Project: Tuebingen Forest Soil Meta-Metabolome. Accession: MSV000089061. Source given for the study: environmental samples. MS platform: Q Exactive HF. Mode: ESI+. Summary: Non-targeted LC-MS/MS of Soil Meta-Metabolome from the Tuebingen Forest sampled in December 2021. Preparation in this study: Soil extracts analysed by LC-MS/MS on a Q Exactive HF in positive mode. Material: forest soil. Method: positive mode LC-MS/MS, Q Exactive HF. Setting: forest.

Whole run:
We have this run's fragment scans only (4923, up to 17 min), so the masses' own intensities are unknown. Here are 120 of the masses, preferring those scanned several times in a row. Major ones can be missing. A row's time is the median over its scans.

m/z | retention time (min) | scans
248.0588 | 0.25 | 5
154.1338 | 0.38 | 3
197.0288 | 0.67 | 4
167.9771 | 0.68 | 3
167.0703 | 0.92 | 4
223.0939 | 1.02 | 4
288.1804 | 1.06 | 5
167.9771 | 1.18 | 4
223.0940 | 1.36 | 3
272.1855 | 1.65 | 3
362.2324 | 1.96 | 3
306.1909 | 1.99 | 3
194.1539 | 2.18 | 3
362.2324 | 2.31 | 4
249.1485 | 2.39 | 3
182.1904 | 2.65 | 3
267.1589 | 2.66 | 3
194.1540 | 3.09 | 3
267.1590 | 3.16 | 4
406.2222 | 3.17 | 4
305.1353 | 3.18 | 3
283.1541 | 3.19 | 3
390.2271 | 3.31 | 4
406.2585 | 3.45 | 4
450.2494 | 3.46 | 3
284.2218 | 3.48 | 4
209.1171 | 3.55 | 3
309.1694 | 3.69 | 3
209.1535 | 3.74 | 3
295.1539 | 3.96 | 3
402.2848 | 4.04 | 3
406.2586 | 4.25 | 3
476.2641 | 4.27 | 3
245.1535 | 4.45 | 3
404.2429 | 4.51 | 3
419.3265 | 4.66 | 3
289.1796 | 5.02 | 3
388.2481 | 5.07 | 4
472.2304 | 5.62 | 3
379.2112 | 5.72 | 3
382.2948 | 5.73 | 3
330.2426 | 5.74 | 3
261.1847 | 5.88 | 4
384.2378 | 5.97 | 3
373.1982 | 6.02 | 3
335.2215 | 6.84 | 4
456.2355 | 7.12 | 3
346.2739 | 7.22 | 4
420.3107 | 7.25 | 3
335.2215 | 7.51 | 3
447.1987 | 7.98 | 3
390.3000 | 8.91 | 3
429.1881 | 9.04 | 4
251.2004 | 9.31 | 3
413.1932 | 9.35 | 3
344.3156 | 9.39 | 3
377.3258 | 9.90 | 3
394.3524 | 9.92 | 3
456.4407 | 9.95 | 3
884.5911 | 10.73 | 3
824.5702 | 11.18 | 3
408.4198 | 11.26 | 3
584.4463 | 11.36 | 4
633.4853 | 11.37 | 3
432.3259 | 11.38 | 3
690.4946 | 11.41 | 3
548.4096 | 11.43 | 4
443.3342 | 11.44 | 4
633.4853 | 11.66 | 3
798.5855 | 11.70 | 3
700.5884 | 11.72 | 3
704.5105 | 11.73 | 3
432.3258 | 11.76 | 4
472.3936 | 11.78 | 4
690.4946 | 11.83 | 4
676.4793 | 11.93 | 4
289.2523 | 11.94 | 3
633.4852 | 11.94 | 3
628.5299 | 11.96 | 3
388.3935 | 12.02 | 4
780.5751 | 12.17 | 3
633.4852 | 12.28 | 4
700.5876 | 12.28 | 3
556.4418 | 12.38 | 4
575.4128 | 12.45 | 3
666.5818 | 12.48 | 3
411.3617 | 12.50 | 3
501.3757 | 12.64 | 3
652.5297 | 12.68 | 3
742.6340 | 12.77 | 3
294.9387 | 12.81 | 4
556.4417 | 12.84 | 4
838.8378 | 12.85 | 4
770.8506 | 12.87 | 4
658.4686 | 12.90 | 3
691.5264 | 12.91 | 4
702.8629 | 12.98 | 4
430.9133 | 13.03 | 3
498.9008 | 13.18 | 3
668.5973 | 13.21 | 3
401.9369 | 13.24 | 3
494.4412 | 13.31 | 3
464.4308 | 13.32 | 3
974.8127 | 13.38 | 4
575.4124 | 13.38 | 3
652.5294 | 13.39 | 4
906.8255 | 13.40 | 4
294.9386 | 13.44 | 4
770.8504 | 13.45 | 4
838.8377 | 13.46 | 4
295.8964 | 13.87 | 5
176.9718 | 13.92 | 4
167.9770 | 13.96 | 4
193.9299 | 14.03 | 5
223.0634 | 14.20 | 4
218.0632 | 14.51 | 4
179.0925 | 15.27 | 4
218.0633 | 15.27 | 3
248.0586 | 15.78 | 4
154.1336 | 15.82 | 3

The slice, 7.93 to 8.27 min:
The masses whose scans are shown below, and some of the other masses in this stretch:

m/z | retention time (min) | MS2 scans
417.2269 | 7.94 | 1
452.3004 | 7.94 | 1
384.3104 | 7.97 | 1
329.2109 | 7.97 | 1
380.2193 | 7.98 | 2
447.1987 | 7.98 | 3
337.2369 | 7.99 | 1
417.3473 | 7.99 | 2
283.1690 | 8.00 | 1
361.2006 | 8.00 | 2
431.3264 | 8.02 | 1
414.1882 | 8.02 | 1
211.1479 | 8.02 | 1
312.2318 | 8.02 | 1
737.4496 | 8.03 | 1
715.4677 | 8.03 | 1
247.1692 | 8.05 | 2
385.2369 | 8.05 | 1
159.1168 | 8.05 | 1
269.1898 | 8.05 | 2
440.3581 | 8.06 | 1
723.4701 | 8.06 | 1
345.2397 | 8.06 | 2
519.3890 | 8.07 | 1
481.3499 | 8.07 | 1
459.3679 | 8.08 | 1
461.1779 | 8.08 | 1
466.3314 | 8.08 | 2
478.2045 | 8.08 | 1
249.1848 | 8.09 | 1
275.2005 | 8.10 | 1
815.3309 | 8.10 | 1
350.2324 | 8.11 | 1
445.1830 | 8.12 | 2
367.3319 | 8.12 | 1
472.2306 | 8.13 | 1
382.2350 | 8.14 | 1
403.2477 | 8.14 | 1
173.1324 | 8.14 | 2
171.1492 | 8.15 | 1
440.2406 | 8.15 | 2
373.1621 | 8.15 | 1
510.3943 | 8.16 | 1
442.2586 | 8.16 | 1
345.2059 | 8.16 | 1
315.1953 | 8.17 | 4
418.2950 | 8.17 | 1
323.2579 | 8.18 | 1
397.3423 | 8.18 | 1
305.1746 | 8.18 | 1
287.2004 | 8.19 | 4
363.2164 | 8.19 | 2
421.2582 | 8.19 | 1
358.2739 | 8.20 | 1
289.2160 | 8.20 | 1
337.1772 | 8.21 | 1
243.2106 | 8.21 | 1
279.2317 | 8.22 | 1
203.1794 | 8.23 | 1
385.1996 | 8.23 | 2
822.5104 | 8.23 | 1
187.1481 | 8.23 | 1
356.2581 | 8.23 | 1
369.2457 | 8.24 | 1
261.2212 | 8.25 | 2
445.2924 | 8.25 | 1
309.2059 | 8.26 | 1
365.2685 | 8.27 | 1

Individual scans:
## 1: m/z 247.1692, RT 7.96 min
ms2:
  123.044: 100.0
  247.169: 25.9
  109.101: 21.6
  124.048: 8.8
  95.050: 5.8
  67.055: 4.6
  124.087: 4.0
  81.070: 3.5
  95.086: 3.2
Ion formula C16H23O2+; adduct and structure open.
Peaks:
  247.169 = C16H23O2+ precursor
  123.044 = C7H7O2+
  109.101 = C8H13+
  95.050 = C6H7O+
  67.055 = C5H7+

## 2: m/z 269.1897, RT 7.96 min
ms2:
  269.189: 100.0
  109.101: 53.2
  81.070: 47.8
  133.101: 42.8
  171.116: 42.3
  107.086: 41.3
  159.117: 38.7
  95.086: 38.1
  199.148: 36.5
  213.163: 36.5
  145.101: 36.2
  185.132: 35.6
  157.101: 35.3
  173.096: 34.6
Ion formula C19H25O+; adduct and structure open.
Peaks:
  269.189 = C19H25O+ precursor
  213.163 = C16H21+ (loss of C3H4O)
  199.148 = C15H19+ (loss of C4H6O)
  185.132 = C14H17+ (loss of C5H8O)
  173.096 = C12H13O+ (loss of C7H12)
  109.101 = C8H13+
  107.086 = C8H11+
  95.086 = C7H11+
  81.070 = C6H9+

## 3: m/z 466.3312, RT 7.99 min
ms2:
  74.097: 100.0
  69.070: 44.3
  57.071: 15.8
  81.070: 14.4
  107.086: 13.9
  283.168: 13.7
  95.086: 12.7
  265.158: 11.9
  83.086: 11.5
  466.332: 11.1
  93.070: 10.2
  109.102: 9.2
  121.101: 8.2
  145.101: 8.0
Tentative composition C30H44NO3+. This ion alone may not settle the call.
Peaks:
  466.332 = C30H44NO3+ precursor
  109.102 = C8H13+
  107.086 = C8H11+
  95.086 = C7H11+
  93.070 = C7H9+
  83.086 = C6H11+
  81.070 = C6H9+
  74.097 = C4H12N+
  69.070 = C5H9+
  57.071 = C4H9+

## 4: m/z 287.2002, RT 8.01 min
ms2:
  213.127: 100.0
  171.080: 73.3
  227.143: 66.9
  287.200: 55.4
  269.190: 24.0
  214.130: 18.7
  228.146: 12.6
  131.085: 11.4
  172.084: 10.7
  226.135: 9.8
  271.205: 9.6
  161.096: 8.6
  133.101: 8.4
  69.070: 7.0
Likely formula C19H26O2 ([M+H]+, ion C19H27O2+).
Peaks:
  287.200 = C19H27O2+ precursor
  269.190 = C19H25O+ (loss of H2O)
  227.143 = C16H19O+ (loss of C3H8O)
  213.127 = C15H17O+ (loss of C4H10O)
  171.080 = C12H11O+
  161.096 = C11H13O+
  69.070 = C5H9+

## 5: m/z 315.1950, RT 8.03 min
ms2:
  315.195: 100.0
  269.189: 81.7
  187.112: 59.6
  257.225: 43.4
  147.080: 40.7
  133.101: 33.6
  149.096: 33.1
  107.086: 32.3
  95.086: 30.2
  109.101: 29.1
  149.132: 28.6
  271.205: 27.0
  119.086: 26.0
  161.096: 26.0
Ion formula C20H27O3+; adduct and structure open.
Peaks:
  315.195 = C20H27O3+ precursor
  187.112 = C13H15O+
  161.096 = C11H13O+
  149.132 = C11H17+
  149.096 = C10H13O+
  119.086 = C9H11+
  109.101 = C8H13+
  107.086 = C8H11+
  95.086 = C7H11+
Chance of each structure for C20H26O3 [M+H]+:
  CC(C)c1ccc2c(c1)C(=O)CC1C(C)(C(=O)O)CCCC21C 0.14
  C=CC1(C)C=C2CCC3C(C)(C(=O)O)CCCC3(C)C2=CC1=O (in silico) 0.08
  12-Oxograndiflorenic acid, C=C1CC23CCC4C(C)(C(=O)O)CCCC4(C)C2=CC(=O)C1C3 0.08
  something else 0.70

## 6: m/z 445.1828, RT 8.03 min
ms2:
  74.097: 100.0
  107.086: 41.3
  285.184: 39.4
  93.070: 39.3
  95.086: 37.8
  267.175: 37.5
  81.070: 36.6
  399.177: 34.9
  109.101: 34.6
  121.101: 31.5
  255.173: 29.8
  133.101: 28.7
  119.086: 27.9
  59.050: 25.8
Likely formula C22H30O8 ([M+Na]+, ion C22H30NaO8+).
Peaks:
  267.175 = C19H23O+
  255.173 = C16H24NaO+
  119.086 = C9H11+
  109.101 = C8H13+
  107.086 = C8H11+
  95.086 = C7H11+
  93.070 = C7H9+
  81.070 = C6H9+
  59.050 = C3H7O+

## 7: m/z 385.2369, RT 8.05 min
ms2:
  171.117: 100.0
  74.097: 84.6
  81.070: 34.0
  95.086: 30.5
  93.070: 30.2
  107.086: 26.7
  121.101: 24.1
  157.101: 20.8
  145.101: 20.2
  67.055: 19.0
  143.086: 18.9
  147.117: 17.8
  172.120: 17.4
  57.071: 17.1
Ion formula C24H33O4+; adduct and structure open. Likely class: Prenol lipids.
Peaks:
  143.086 = C11H11+
  107.086 = C8H11+
  95.086 = C7H11+
  93.070 = C7H9+
  81.070 = C6H9+
  67.055 = C5H7+
  57.071 = C4H9+

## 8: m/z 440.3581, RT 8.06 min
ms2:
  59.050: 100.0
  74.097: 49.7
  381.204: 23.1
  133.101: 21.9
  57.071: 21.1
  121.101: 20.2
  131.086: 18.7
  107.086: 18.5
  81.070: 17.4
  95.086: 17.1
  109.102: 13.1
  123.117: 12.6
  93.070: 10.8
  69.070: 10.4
Tentative composition C22H50NO7+. This ion alone may not settle the call.
Peaks:
  109.102 = C8H13+
  107.086 = C8H11+
  95.086 = C7H11+
  93.070 = C7H9+
  81.070 = C6H9+
  74.097 = C4H12N+
  69.070 = C5H9+
  59.050 = C3H7O+
  57.071 = C4H9+

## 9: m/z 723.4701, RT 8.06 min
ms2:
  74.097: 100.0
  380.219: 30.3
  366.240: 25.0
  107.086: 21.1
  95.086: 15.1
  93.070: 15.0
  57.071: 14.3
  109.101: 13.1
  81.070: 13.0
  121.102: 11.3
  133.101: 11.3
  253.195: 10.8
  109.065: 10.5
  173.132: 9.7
Fragments with one fitting formula: 109.101 C8H13+, 109.065 C7H9O+, 107.086 C8H11+, 95.086 C7H11+, 93.070 C7H9+, 81.070 C6H9+.

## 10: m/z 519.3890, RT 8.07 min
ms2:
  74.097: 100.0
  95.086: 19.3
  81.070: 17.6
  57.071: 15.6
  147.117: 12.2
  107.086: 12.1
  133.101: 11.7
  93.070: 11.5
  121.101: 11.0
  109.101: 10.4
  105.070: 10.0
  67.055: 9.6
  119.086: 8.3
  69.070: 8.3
Fragments with one fitting formula: 119.086 C9H11+, 109.101 C8H13+, 107.086 C8H11+, 105.070 C8H9+, 95.086 C7H11+, 93.070 C7H9+, 81.070 C6H9+, 74.097 C4H12N+, 69.070 C5H9+, 67.055 C5H7+.

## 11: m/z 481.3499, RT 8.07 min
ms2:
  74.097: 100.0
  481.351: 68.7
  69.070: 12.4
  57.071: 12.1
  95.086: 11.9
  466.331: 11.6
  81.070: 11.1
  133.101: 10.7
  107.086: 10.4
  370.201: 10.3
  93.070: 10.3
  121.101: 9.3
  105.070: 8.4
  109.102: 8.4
Fragments with one fitting formula: 109.102 C8H13+, 107.086 C8H11+, 105.070 C8H9+, 95.086 C7H11+, 93.070 C7H9+, 81.070 C6H9+, 74.097 C4H12N+, 69.070 C5H9+.

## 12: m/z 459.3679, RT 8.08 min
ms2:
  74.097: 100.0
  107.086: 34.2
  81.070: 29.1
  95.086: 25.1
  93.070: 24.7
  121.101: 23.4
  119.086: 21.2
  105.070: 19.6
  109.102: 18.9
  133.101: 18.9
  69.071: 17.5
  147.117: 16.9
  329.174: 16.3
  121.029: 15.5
Fragments with one fitting formula: 119.086 C9H11+, 109.102 C8H13+, 107.086 C8H11+, 105.070 C8H9+, 95.086 C7H11+, 93.070 C7H9+, 81.070 C6H9+, 74.097 C4H12N+.

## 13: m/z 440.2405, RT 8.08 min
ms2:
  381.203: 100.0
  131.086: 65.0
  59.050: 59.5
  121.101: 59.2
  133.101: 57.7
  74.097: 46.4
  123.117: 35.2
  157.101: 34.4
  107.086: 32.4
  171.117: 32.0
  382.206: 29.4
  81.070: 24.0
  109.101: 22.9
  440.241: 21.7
Tentative composition C24H35NNaO5+. This ion alone may not settle the call.
Peaks:
  440.241 = C24H35NNaO5+ precursor
  109.101 = C8H13+
  107.086 = C8H11+
  81.070 = C6H9+
  74.097 = C4H12N+
  59.050 = C3H7O+

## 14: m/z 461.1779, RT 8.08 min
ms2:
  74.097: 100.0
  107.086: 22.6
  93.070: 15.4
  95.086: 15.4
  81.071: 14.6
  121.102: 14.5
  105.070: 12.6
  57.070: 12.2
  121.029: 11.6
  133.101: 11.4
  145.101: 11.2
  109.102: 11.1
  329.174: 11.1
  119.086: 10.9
Fragments with one fitting formula: 119.086 C9H11+, 109.102 C8H13+, 107.086 C8H11+, 105.070 C8H9+, 95.086 C7H11+, 93.070 C7H9+, 74.097 C4H12N+.

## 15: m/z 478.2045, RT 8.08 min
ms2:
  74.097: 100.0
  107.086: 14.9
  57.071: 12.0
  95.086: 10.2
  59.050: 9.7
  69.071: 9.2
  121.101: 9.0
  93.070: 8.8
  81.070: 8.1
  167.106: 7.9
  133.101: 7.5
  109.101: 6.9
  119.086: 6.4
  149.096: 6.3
Candidate ion formulas, none certain: C28H32NO4S+ 0.23; C22H33NNaO9+ 0.10. Fragments with one fitting formula: 149.096 C10H13O+, 119.086 C9H11+, 109.101 C8H13+, 107.086 C8H11+, 95.086 C7H11+, 93.070 C7H9+, 81.070 C6H9+, 74.097 C4H12N+.

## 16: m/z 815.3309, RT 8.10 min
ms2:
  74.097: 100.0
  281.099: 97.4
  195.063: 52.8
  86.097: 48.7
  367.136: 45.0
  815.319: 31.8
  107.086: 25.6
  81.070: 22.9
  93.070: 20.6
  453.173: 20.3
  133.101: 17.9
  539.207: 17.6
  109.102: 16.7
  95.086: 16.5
Fragments with one fitting formula: 109.102 C8H13+, 107.086 C8H11+, 95.086 C7H11+, 93.070 C7H9+, 86.097 C5H12N+, 81.070 C6H9+. Commonly read as 86.097 (leucine or isoleucine immonium), though other structures fit.

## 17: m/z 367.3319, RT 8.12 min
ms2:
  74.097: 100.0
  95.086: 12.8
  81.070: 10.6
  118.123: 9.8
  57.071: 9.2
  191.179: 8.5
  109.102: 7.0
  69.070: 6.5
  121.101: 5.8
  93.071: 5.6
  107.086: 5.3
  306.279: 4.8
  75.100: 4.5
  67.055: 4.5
A weak lead: FA 18:3;O amide of isobutylamine, C22H39NO2, [M+NH4]+.
Peaks:
  306.279 = C20H36NO+ (loss of C2H7NO)
  191.179 = C14H23+
  118.123 = C6H16NO+
  109.102 = C8H13+
  107.086 = C8H11+
  95.086 = C7H11+
  93.071 = C7H9+
  81.070 = C6H9+
  74.097 = C4H12N+
  69.070 = C5H9+
  67.055 = C5H7+
  57.071 = C4H9+

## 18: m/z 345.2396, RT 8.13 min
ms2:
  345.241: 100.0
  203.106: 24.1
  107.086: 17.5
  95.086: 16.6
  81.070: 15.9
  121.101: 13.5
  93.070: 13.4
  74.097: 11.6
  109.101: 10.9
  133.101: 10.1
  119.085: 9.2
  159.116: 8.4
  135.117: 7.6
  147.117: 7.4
Tentative composition C20H34NaO3+.
Peaks:
  345.241 = C20H34NaO3+ precursor
  119.085 = C9H11+
  109.101 = C8H13+
  107.086 = C8H11+
  95.086 = C7H11+
  93.070 = C7H9+
  81.070 = C6H9+

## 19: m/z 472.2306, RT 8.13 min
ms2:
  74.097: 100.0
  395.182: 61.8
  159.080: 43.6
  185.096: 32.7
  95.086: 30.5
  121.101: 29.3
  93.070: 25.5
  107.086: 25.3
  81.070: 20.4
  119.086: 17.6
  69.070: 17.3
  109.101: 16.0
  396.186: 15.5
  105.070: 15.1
Fragments with one fitting formula: 119.086 C9H11+, 109.101 C8H13+, 107.086 C8H11+, 105.070 C8H9+, 95.086 C7H11+, 93.070 C7H9+, 69.070 C5H9+.

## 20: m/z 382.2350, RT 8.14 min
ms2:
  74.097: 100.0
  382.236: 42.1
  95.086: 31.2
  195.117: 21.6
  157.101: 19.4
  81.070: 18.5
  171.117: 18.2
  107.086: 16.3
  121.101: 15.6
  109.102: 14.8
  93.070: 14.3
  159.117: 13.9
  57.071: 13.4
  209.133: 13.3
Likely formula C22H33NO3 ([M+Na]+, ion C22H33NNaO3+). This scan alone may not settle the call.
Peaks:
  382.236 = C22H33NNaO3+ precursor
  209.133 = C16H17+
  195.117 = C15H15+
  109.102 = C8H13+
  107.086 = C8H11+
  95.086 = C7H11+
  93.070 = C7H9+
  81.070 = C6H9+
  74.097 = C4H12N+
  57.071 = C4H9+
Chance of each structure for C22H33NO3 [M+Na]+:
  CC(=O)NC1CCC2(C)C(=CCC3C2CCC2(C)C(C(=O)O)CCC32)C1 0.26
  CC1(C(=O)O)CCCC2(C)C3CC4C#CC3(CCC12)CC4C[N+](C)(C)[O-] 0.07
  something else 0.67

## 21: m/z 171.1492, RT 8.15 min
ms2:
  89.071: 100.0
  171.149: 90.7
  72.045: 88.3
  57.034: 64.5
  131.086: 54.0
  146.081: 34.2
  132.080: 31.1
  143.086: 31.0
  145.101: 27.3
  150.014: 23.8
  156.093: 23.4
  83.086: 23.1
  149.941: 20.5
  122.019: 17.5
Likely formula C9H18N2O ([M+H]+, ion C9H19N2O+).
Peaks:
  171.149 = C9H19N2O+ precursor
  89.071 = C3H9N2O+ (loss of C6H10)
  83.086 = C6H11+ (loss of C3H8N2O)
  72.045 = C3H6NO+ (loss of C6H13N)
  57.034 = C3H5O+

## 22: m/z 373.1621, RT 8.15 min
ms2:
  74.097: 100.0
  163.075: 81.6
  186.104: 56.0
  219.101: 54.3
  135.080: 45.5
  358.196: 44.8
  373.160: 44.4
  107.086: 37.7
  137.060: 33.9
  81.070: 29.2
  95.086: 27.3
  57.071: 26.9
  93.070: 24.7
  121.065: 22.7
Tentative composition C19H26NaO6+.
Peaks:
  373.160 = C19H26NaO6+ precursor
  219.101 = C13H15O3+
  186.104 = C13H14O+•
  163.075 = C10H11O2+
  137.060 = C8H9O2+
  135.080 = C9H11O+
  121.065 = C8H9O+
  107.086 = C8H11+
  95.086 = C7H11+
  93.070 = C7H9+
  81.070 = C6H9+
  57.071 = C4H9+

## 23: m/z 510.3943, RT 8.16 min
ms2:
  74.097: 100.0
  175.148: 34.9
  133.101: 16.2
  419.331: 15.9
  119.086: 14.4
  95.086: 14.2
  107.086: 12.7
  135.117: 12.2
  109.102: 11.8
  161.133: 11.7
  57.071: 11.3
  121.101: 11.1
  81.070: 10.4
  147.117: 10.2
Tentative composition C33H52NO3+.
Peaks:
  419.331 = C30H43O+ (loss of C3H9NO2)
  175.148 = C13H19+
  161.133 = C12H17+
  119.086 = C9H11+
  109.102 = C8H13+
  107.086 = C8H11+
  95.086 = C7H11+
  81.070 = C6H9+
  57.071 = C4H9+

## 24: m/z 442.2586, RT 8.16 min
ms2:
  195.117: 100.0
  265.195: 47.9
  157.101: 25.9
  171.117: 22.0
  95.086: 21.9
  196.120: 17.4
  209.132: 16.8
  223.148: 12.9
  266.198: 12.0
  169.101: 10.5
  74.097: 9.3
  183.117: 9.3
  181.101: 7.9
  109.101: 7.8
Tentative composition C26H36NO5+.
Peaks:
  265.195 = C20H25+
  223.148 = C17H19+
  209.132 = C16H17+
  195.117 = C15H15+
  183.117 = C14H15+
  181.101 = C14H13+
  169.101 = C13H13+
  109.101 = C8H13+
  95.086 = C7H11+
  74.097 = C4H12N+

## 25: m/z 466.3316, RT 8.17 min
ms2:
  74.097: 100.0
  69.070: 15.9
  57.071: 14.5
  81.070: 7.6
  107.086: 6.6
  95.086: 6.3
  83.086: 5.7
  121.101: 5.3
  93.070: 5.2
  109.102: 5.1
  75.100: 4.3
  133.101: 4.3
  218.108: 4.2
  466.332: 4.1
Tentative composition C30H44NO3+. This ion alone may not settle the call.
Peaks:
  466.332 = C30H44NO3+ precursor
  109.102 = C8H13+
  107.086 = C8H11+
  95.086 = C7H11+
  93.070 = C7H9+
  83.086 = C6H11+
  81.070 = C6H9+
  74.097 = C4H12N+
  69.070 = C5H9+
  57.071 = C4H9+

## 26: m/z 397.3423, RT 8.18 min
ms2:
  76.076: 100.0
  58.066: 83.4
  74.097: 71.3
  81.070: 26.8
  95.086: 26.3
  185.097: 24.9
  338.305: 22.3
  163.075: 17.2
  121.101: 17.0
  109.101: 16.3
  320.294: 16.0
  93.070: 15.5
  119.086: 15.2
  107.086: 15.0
Fragments with one fitting formula: 119.086 C9H11+, 109.101 C8H13+, 107.086 C8H11+, 95.086 C7H11+, 93.070 C7H9+, 81.070 C6H9+, 76.076 C3H10NO+, 74.097 C4H12N+.

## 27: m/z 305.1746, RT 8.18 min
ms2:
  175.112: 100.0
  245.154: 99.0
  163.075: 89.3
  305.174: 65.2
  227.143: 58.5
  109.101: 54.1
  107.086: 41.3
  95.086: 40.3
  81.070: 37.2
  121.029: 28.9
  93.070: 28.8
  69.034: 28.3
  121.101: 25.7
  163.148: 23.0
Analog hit: 12,15-dihydroxy-7-methyl-8-oxabicyclo[11.3.0]hexadeca-2,10-dien-9-one | CC1CCCC=CC2CC(O)CC2C(O)C=CC(=O)O1 | [M+H-H2O]+ | delta +42.0106 | +C2H2O. That gives C18H25O4+. Treat the relationship as a lead only.
Peaks:
  305.174 = C18H25O4+ precursor
  245.154 = C16H21O2+ (loss of C2H4O2)
  227.143 = C16H19O+ (loss of C2H6O3)
  175.112 = C12H15O+
  163.148 = C12H19+
  163.075 = C10H11O2+
  109.101 = C8H13+
  107.086 = C8H11+
  95.086 = C7H11+
  93.070 = C7H9+
  81.070 = C6H9+

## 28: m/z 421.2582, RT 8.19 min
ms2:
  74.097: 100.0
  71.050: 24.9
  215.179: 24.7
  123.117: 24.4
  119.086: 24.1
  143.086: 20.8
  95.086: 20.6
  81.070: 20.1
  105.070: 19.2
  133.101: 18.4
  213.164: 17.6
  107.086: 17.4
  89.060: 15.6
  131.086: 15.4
Tentative composition C24H37O6+. This ion alone may not settle the call.
Peaks:
  215.179 = C16H23+
  213.164 = C16H21+
  143.086 = C11H11+
  119.086 = C9H11+
  107.086 = C8H11+
  105.070 = C8H9+
  95.086 = C7H11+
  81.070 = C6H9+
  71.050 = C4H7O+

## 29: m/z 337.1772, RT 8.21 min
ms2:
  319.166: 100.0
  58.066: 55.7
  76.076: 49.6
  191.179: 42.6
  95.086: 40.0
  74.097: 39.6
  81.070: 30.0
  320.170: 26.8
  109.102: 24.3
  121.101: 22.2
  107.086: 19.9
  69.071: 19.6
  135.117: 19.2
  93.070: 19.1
Likely formula C20H26O3 ([M+Na]+, ion C20H26NaO3+). This ion alone may not settle the call.
Peaks:
  191.179 = C14H23+
  109.102 = C8H13+
  107.086 = C8H11+
  95.086 = C7H11+
  93.070 = C7H9+
  81.070 = C6H9+
  69.071 = C5H9+

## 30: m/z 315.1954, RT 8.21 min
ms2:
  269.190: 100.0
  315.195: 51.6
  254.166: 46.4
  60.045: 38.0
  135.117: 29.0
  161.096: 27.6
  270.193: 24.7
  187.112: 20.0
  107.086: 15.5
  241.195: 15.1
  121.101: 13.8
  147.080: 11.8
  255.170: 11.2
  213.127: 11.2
Likely formula C20H26O3 ([M+H]+, ion C20H27O3+).
Peaks:
  315.195 = C20H27O3+ precursor
  269.190 = C19H25O+ (loss of CH2O2)
  254.166 = C18H22O+•
  241.195 = C18H25+ (loss of C2H2O3)
  213.127 = C15H17O+
  187.112 = C13H15O+
  161.096 = C11H13O+
  107.086 = C8H11+
Chance of each structure for C20H26O3 [M+H]+:
  C=CC1(C)C=C2CCC3C(C)(C(=O)O)CCCC3(C)C2=CC1=O (in silico) 0.18
  12-Oxograndiflorenic acid, C=C1CC23CCC4C(C)(C(=O)O)CCCC4(C)C2=CC(=O)C1C3 0.11
  something else 0.71

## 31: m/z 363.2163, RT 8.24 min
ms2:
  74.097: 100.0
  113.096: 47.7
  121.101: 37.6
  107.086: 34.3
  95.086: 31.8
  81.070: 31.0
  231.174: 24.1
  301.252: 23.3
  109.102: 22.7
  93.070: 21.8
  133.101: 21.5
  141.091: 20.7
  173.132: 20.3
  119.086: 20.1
Likely formula C21H30O5 ([M+H]+, ion C21H31O5+).
Peaks:
  231.174 = C16H23O+
  141.091 = C8H13O2+
  119.086 = C9H11+
  113.096 = C7H13O+
  109.102 = C8H13+
  107.086 = C8H11+
  95.086 = C7H11+
  93.070 = C7H9+
  81.070 = C6H9+

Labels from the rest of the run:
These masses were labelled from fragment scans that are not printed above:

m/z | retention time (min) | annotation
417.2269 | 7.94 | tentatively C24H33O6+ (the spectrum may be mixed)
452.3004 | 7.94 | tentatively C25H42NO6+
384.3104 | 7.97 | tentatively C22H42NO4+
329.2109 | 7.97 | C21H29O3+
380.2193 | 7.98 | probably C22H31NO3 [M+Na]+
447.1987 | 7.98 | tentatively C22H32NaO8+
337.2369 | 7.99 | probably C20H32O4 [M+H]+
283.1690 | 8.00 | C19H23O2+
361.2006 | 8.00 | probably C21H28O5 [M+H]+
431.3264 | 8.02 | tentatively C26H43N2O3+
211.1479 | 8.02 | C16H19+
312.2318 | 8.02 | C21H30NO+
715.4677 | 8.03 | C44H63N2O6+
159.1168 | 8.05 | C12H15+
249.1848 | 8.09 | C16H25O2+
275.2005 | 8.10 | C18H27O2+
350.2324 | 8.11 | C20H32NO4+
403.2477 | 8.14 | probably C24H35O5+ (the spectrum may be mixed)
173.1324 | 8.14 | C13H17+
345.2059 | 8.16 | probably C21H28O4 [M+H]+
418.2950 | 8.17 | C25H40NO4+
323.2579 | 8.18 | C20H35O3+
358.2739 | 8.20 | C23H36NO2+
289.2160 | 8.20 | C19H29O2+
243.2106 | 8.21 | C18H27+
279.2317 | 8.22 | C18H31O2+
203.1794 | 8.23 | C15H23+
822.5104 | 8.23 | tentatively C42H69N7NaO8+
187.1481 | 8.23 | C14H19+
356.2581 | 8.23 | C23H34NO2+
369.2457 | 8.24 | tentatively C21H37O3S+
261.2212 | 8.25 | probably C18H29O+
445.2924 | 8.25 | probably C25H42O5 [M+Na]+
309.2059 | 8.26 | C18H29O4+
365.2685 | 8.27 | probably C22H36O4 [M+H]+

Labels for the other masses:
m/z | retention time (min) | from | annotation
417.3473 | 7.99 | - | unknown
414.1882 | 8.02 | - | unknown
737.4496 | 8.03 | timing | probably [2M+Na]+ of the molecule that gives 380.2193 (C22H31NO3)
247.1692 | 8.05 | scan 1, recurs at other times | C16H23O2+ (perhaps background, or a peak's tail)
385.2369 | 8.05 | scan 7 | C24H33O4+
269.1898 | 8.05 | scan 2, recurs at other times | C19H25O+ (perhaps background, or a peak's tail)
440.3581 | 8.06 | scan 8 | tentatively C22H50NO7+
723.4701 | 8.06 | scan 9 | unknown
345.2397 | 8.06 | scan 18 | tentatively C20H34NaO3+
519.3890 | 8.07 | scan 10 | unknown
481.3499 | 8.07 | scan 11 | unknown
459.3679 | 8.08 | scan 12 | unknown
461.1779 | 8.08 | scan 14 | unknown
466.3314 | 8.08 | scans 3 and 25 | tentatively C30H44NO3+
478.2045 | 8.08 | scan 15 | unknown
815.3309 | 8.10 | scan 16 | unknown
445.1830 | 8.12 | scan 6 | probably C22H30O8 [M+Na]+
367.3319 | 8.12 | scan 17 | tentatively FA 18:3;O amide of isobutylamine, C22H39NO2 [M+NH4]+
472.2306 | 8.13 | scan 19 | unknown
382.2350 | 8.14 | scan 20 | probably C22H33NO3 [M+Na]+
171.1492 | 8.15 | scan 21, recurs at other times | probably C9H18N2O [M+H]+ (perhaps background, or a peak's tail)
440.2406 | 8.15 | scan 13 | tentatively C24H35NNaO5+
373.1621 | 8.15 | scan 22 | tentatively C19H26NaO6+
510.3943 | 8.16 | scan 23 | tentatively C33H52NO3+
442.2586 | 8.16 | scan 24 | tentatively C26H36NO5+
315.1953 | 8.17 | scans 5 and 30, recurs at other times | probably C20H26O3 [M+H]+ (perhaps background, or a peak's tail)
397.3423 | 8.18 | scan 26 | unknown
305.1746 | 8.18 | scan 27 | C18H25O4+
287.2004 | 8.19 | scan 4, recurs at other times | probably C19H26O2 [M+H]+ (perhaps background, or a peak's tail)
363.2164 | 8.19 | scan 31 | probably C21H30O5 [M+H]+
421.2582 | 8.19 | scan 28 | tentatively C24H37O6+
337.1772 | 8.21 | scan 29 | probably C20H26O3 [M+Na]+
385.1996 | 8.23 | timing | probably [M+Na]+ of the molecule that gives 363.2164 (C21H30O5)

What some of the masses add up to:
- At 7.98 min, 2 masses probably come from one molecule, C22H31NO3: 380.2193 [M+Na]+ and 737.4496 [2M+Na]+.
- At 8.19 min, 2 masses probably come from one molecule, C21H30O5: 363.2164 [M+H]+ and 385.1996 [M+Na]+.